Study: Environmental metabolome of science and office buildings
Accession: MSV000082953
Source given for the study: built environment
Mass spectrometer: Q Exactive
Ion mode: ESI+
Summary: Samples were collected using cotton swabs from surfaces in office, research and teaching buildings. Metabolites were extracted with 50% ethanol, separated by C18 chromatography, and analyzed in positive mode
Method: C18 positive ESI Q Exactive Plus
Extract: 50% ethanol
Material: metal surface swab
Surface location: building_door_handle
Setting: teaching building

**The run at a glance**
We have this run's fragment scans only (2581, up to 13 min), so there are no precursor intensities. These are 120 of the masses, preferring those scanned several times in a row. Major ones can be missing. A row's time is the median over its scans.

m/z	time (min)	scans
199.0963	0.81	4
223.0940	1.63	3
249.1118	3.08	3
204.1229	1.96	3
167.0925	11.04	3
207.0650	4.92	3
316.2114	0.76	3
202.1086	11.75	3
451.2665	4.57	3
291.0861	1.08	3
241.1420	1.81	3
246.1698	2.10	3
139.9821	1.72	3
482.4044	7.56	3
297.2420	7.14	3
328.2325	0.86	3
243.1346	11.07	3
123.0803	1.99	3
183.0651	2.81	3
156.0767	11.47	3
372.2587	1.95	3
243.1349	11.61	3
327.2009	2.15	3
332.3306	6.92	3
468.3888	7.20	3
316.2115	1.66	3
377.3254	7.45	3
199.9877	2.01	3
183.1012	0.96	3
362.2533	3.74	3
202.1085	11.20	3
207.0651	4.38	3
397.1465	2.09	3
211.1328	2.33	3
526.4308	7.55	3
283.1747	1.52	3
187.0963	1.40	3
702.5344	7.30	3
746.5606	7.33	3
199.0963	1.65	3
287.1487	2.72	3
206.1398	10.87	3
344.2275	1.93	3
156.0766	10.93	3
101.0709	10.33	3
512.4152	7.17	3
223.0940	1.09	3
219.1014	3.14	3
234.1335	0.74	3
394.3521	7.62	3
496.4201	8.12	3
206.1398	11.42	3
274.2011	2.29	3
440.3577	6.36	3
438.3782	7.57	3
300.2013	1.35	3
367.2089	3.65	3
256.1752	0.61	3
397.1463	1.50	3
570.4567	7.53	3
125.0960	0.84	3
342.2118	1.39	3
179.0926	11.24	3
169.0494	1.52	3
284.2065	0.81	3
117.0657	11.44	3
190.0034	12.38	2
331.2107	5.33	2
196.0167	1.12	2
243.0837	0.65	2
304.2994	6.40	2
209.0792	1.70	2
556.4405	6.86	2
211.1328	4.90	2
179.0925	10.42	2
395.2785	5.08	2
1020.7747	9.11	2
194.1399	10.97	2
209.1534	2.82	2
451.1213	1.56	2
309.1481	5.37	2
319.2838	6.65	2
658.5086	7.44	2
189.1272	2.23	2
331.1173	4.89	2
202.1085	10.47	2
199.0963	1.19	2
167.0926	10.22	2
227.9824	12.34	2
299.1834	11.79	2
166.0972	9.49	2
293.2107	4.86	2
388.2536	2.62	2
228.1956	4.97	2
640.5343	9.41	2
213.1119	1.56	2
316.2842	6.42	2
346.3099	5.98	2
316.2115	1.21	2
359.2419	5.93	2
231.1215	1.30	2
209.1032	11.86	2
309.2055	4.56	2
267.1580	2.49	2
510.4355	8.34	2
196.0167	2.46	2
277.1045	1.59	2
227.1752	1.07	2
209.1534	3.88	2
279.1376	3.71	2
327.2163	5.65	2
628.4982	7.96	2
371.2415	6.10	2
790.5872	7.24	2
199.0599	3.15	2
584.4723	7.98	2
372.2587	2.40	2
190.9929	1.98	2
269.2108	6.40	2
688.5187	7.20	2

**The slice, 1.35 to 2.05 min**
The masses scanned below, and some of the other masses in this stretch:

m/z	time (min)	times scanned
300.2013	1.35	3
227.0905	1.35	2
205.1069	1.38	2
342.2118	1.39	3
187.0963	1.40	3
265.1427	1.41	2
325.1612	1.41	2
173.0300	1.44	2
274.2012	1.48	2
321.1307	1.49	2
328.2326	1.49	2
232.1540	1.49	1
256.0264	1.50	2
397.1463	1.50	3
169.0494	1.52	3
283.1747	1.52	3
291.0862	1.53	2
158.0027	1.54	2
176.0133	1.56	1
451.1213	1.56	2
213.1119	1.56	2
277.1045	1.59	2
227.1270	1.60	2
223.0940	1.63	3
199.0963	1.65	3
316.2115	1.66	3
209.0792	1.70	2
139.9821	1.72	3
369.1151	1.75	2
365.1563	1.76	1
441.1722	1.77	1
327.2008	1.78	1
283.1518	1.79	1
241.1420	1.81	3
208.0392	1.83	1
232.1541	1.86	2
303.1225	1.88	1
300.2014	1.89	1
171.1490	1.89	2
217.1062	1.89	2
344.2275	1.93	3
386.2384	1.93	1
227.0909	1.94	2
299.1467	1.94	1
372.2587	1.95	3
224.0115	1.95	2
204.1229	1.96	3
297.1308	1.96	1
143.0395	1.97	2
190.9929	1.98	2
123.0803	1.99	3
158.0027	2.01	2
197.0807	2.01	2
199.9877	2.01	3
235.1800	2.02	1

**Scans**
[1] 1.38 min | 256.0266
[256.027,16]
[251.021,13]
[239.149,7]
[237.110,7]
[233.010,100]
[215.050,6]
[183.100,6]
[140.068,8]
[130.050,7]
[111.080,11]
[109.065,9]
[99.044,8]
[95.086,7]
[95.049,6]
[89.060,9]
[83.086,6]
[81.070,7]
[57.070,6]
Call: Small ions: 130.050 C5H8NO3+, 109.065 C7H9O+, 99.044 C5H7O2+, 95.049 C6H7O+, 81.070 C6H9+.

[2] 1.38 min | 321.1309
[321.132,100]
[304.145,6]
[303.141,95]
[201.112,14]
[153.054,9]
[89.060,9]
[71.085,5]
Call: Best ion formula, uncertain: C12H26KO7+. Another ion of the same compound would help confirm this.

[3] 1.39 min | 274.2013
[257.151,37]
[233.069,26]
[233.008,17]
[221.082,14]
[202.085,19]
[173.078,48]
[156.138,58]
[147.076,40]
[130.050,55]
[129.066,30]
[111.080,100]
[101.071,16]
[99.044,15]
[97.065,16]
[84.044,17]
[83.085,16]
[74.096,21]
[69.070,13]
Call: The ion is C14H28NO4+. A better scan would help confirm this. (p = 0.97).
Assigned peaks: 156.138 C9H18NO+ (loss of C5H10O3); 111.080 C7H11O+ (loss of C7H17NO3); 99.044 C5H7O2+ (loss of C9H21NO2); 97.065 C6H9O+ (loss of C8H19NO3); 83.085 C6H11+ (loss of C8H17NO4); 69.070 C5H9+

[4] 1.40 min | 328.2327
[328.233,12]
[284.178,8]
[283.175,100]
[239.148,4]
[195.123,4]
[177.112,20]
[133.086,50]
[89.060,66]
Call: Tentatively CCOCCOCCOCCOCCOCCOCCO (C14H30O7, [M+NH4]+). (p = 0.63).
Assigned peaks: 328.233 C14H34NO7+ (precursor); 283.175 C12H27O7+ (loss of C2H7N); 177.112 C8H17O4+; 133.086 C6H13O3+; 89.060 C4H9O2+
Structure candidates for C14H30O7 [M+NH4]+, most likely first: CCOCCOCCOCCOCCOCCOCCO: 0.63; something else: 0.37

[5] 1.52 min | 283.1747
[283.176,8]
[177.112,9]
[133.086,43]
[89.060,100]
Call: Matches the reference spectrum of Hexaethylene glycol. Formula C12H26O7, ion [M+H]+, structure OCCOCCOCCOCCOCCOCCO.
Assigned peaks: 283.176 C12H27O7+ (precursor); 177.112 C8H17O4+ from *CCOCCOCCOCCO; 133.086 C6H13O3+ from *CCOCCOCCO; 89.060 C4H9O2+ from *CCOCCO

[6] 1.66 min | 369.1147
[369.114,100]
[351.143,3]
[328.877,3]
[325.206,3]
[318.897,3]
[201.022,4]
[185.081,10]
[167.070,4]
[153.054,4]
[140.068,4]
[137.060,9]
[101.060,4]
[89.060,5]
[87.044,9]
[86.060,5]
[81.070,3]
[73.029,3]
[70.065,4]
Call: Small ions: 153.054 C8H9O3+, 137.060 C8H9O2+, 101.060 C5H9O2+, 89.060 C4H9O2+, 87.044 C4H7O2+, 86.060 C4H8NO+, 81.070 C6H9+, 73.029 C3H5O2+, 70.065 C4H8N+. Commonly read as 89.060 (polyethylene glycol unit), 70.065 (proline immonium), though other structures fit.

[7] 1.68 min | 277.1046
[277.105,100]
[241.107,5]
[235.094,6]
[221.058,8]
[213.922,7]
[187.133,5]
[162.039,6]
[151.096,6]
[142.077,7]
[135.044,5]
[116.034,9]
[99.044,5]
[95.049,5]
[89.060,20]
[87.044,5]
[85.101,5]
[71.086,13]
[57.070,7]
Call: C13H18NaO5+; most likely C13H18O5 as [M+Na]+. No structure assigned. (p = 0.77).
Assigned peaks: 277.105 C13H18NaO5+ (precursor); 241.107 C12H17O5+ (loss of CHNa); 235.094 C11H16NaO4+ (loss of C2H2O); 151.096 C6H15O4+ (loss of C7H3NaO); 142.077 C11H10+•; 135.044 C8H7O2+ (loss of C5H11NaO3); 99.044 C5H7O2+ (loss of C8H11NaO3); 95.049 C6H7O+ (loss of C7H11NaO4); 89.060 C4H9O2+ (loss of C9H9NaO3); 87.044 C4H7O2+ (loss of C9H11NaO3); 85.101 C6H13+ (loss of C7H5NaO5); 71.086 C5H11+; 57.070 C4H9+

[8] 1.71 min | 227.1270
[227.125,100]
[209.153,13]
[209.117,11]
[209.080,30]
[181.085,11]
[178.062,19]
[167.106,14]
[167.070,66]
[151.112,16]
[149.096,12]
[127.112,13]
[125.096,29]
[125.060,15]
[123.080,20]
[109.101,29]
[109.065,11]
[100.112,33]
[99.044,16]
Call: Neutral losses: H2O to 209.117, C2H6O to 181.085, C2H4O2 to 167.106. Small ions: 167.106 C10H15O2+, 167.070 C9H11O3+, 151.112 C10H15O+, 149.096 C10H13O+, 127.112 C8H15O+, 125.096 C8H13O+, 125.060 C7H9O2+, 123.080 C8H11O+, 109.101 C8H13+, 109.065 C7H9O+, 99.044 C5H7O2+.

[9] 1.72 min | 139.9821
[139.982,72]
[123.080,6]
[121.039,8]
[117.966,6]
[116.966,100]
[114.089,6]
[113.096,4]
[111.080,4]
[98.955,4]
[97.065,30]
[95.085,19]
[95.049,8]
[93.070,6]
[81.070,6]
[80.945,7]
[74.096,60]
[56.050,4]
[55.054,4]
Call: Unassigned.

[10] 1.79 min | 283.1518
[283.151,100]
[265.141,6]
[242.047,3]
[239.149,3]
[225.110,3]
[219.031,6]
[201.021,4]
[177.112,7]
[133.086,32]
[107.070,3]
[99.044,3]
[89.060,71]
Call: Candidate ion formulas, none certain: C13H24NaO5+, score 0.13. Small ions: 133.086 C6H13O3+, 89.060 C4H9O2+. Commonly read as 133.086 (polyethylene glycol unit), 89.060 (polyethylene glycol unit), though other structures fit.

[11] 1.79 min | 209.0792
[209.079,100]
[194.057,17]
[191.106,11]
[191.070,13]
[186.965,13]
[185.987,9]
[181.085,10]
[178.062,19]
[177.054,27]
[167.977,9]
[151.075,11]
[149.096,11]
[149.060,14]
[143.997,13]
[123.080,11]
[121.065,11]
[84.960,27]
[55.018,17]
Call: Neutral losses: H2O to 191.070, CO to 181.085. Small ions: 151.075 C9H11O2+, 149.096 C10H13O+, 123.080 C8H11O+, 121.065 C8H9O+, 55.018 C3H3O+.

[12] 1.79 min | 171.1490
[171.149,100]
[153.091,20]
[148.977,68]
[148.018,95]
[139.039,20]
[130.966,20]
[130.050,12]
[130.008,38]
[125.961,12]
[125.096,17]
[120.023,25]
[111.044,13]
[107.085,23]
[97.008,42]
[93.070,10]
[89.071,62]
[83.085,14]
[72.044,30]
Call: The ion is C9H19N2O+. A better scan would help confirm this. Some main peaks are unassigned, so the spectrum may be mixed.

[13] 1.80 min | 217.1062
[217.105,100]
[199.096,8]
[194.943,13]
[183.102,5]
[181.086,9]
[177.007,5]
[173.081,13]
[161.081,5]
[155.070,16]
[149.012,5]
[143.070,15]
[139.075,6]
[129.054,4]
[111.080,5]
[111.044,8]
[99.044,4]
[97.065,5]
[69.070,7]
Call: Neutral losses: H2O to 199.096, 2 H2O to 181.086. Small ions: 173.081 C8H13O4+, 161.081 C7H13O4+, 155.070 C8H11O3+, 143.070 C7H11O3+, 139.075 C8H11O2+, 129.054 C6H9O3+, 111.080 C7H11O+, 111.044 C6H7O2+, 99.044 C5H7O2+, 97.065 C6H9O+, 69.070 C5H9+.

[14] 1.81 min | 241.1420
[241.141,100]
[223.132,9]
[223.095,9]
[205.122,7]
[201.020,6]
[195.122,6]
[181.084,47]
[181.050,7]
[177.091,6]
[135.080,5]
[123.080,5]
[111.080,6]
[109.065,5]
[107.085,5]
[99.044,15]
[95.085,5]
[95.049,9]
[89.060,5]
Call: Neutral losses: H2O to 223.132, 2 H2O to 205.122, C6H10O4 to 95.085. Small ions: 135.080 C9H11O+, 123.080 C8H11O+, 111.080 C7H11O+, 109.065 C7H9O+, 107.085 C8H11+, 99.044 C5H7O2+, 95.085 C7H11+, 95.049 C6H7O+, 89.060 C4H9O2+.

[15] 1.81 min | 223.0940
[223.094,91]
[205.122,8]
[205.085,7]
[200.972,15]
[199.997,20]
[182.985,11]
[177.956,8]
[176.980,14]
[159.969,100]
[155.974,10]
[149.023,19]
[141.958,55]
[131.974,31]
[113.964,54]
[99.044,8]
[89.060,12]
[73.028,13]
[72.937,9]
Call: Best ion formula, uncertain: C10H16NaO4+. Another ion of the same compound would help confirm this. Some main peaks are unassigned, so the spectrum may be mixed.

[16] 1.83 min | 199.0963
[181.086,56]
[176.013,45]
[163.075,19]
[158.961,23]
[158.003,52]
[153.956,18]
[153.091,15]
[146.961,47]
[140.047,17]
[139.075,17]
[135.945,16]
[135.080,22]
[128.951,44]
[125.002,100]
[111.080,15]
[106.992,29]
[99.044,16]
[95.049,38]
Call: C10H15O4+; most likely C10H14O4 as [M+H]+. No structure assigned. Some main peaks are unassigned, so the spectrum may be mixed.

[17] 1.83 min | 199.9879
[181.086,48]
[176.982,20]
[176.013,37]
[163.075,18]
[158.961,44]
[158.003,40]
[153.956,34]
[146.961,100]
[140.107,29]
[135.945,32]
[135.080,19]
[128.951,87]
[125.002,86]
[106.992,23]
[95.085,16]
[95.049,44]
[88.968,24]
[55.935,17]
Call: Reads as iron adduct ion (FeC5H8N2O3+). (p = 0.95)

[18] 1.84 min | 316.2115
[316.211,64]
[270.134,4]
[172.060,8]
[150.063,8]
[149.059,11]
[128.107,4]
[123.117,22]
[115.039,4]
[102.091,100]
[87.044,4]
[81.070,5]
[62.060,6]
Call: C16H30NO5+; most likely C16H29NO5 as [M+H]+. No structure assigned. (p = 0.88).
Assigned peaks: 316.211 C16H30NO5+ (precursor); 172.060 C7H10NO4+ (loss of C9H20O); 149.059 C9H9O2+; 128.107 C7H14NO+ (loss of C9H16O4); 123.117 C9H15+ (loss of C7H15NO5); 102.091 C5H12NO+; 81.070 C6H9+; 62.060 C2H8NO+
Structure candidates for C16H29NO5 [M+H]+, most likely first: COC(=O)CCC(=O)OCCN1C(C)(C)CC(O)CC1(C)C: 0.11; CC1(C)CC(OC(=O)CCCC(=O)O)CC(C)(C)N1CCO (in silico): 0.03; COC(=O)CCC(=O)OC1CC(C)(C)N(CCO)C(C)(C)C1 (in silico): 0.03; something else: 0.83

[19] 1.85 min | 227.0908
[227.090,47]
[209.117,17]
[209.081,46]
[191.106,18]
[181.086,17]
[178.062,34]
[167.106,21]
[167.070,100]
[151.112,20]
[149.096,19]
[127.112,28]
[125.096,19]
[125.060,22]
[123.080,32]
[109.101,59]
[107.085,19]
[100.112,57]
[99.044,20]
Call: C11H15O5+; most likely C11H14O5 as [M+H]+. No structure assigned. (p = 0.76).
Assigned peaks: 227.090 C11H15O5+ (precursor); 209.081 C11H13O4+ (loss of H2O); 181.086 C10H13O3+ (loss of CH2O2); 178.062 C10H10O3+•; 167.070 C9H11O3+ (loss of C2H4O2); 149.096 C10H13O+ (loss of CH2O4); 127.112 C8H15O+ (loss of C3O4); 125.096 C8H13O+ (loss of C3H2O4); 125.060 C7H9O2+ (loss of C4H6O3); 123.080 C8H11O+ (loss of C3H4O4); 109.101 C8H13+ (loss of C3H2O5); 107.085 C8H11+ (loss of C3H4O5); 99.044 C5H7O2+ (loss of C6H8O3)

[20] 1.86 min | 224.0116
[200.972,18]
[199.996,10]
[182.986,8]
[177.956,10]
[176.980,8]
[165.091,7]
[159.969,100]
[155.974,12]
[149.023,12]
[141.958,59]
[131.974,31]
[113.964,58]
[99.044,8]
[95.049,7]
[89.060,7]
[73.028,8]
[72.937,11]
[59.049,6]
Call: Reads as iron adduct ion (FeC7H10N3O2+). (p = 0.86)

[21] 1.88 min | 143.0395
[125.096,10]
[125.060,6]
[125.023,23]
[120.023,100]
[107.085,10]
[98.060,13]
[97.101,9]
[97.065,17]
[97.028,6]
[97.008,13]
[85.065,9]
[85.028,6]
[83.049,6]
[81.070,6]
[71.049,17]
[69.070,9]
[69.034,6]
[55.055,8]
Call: Small ions: 98.060 C5H8NO+, 97.065 C6H9O+, 83.049 C5H7O+, 81.070 C6H9+, 71.049 C4H7O+, 69.070 C5H9+, 69.034 C4H5O+.

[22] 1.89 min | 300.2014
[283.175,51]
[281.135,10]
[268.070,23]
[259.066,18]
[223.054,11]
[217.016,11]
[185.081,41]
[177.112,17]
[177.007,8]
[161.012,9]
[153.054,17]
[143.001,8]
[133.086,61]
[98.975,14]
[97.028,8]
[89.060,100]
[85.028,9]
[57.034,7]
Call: Tentatively Hexaethylene glycol, OCCOCCOCCOCCOCCOCCO (C12H26O7, [M+NH4]+). (p = 0.64).
Assigned peaks: 283.175 C12H27O7+ (loss of NH3); 153.054 C8H9O3+; 133.086 C6H13O3+; 97.028 C5H5O2+; 89.060 C4H9O2+; 85.028 C4H5O2+; 57.034 C3H5O+
Structure candidates for C12H26O7 [M+NH4]+, most likely first: Hexaethylene glycol, OCCOCCOCCOCCOCCOCCO: 0.64; something else: 0.36

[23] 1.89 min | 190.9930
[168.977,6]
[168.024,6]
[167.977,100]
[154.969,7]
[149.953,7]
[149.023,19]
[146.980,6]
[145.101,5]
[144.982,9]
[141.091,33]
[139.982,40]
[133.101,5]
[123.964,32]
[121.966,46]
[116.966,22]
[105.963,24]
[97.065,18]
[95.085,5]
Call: Reads as inorganic or metal-containing ion. A better scan would help confirm this. (p = 0.78)

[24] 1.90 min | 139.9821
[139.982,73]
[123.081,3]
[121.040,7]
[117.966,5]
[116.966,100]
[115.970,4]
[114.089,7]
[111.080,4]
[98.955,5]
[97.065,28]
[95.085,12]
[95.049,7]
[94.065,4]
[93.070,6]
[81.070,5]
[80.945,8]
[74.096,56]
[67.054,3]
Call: No confident match or formula.

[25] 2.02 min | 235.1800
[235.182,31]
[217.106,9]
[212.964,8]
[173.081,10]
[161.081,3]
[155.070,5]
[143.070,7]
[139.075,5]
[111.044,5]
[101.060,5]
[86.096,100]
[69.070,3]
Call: C14H23N2O+; most likely C14H22N2O as [M+H]+. No structure assigned. (p = 0.91).
Assigned peaks: 235.182 C14H23N2O+ (precursor); 86.096 C5H12N+ (loss of C9H11NO)

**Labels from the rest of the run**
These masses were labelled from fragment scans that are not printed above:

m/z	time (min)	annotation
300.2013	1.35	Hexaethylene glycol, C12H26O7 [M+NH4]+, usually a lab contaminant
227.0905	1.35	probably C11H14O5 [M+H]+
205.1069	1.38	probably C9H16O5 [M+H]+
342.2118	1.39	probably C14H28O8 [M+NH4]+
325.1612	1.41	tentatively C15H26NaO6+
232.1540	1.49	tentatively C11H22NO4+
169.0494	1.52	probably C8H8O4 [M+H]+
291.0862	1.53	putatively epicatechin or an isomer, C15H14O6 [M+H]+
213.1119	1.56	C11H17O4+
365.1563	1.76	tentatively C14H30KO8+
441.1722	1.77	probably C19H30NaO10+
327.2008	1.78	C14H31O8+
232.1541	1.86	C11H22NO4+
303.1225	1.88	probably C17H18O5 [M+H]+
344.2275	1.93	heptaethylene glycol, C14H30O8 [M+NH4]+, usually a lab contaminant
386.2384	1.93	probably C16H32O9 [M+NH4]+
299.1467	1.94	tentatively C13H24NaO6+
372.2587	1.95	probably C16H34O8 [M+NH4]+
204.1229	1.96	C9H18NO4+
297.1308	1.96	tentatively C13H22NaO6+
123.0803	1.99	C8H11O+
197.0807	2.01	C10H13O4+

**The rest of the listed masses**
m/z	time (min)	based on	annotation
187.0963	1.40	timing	probably [M+H-H2O]+ of the molecule that gives 205.1069 (C9H16O5)
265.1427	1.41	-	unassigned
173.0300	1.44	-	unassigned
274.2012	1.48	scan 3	probably C14H28NO4+
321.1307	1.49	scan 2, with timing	probably [M+K]+ of the molecule that gives 283.1747 (putatively Hexaethylene glycol), usually a lab contaminant
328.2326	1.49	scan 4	tentatively CCOCCOCCOCCOCCOCCOCCO, C14H30O7 [M+NH4]+, usually a lab contaminant
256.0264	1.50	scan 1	unassigned
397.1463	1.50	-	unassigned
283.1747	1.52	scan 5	putatively Hexaethylene glycol, C12H26O7 [M+H]+, usually a lab contaminant
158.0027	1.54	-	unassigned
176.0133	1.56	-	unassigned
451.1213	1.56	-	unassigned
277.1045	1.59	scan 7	probably C13H18O5 [M+Na]+
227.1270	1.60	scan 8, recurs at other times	unassigned (perhaps background, or a peak's tail)
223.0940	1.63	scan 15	tentatively C10H16NaO4+ (the spectrum may be mixed)
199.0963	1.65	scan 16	probably C10H14O4 [M+H]+ (the spectrum may be mixed)
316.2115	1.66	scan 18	probably C16H29NO5 [M+H]+
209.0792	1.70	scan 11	unassigned
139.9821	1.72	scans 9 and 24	unassigned
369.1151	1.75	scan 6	unassigned
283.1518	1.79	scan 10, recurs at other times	unassigned (perhaps background, or a peak's tail)
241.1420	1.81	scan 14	unassigned
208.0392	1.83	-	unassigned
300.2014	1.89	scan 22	tentatively Hexaethylene glycol, C12H26O7 [M+NH4]+, usually a lab contaminant
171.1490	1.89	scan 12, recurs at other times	probably C9H19N2O+ (the spectrum may be mixed) (perhaps background, or a peak's tail)
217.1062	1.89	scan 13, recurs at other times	unassigned (perhaps background, or a peak's tail)
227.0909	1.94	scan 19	probably C11H14O5 [M+H]+
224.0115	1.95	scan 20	probably an iron adduct ion
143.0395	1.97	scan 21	unassigned
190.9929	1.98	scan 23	probably an inorganic or metal-containing ion
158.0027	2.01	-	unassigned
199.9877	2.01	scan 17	probably an iron adduct ion
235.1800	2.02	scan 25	probably C14H22N2O [M+H]+

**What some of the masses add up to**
- At 1.38 min, 2 masses probably come from one molecule, C9H16O5: 205.1069 [M+H]+ and 187.0963 [M+H-H2O]+.
- At 1.52 min, 2 masses probably come from one molecule, putatively Hexaethylene glycol (C12H26O7), usually a lab contaminant: 283.1747 [M+H]+ and 321.1307 [M+K]+.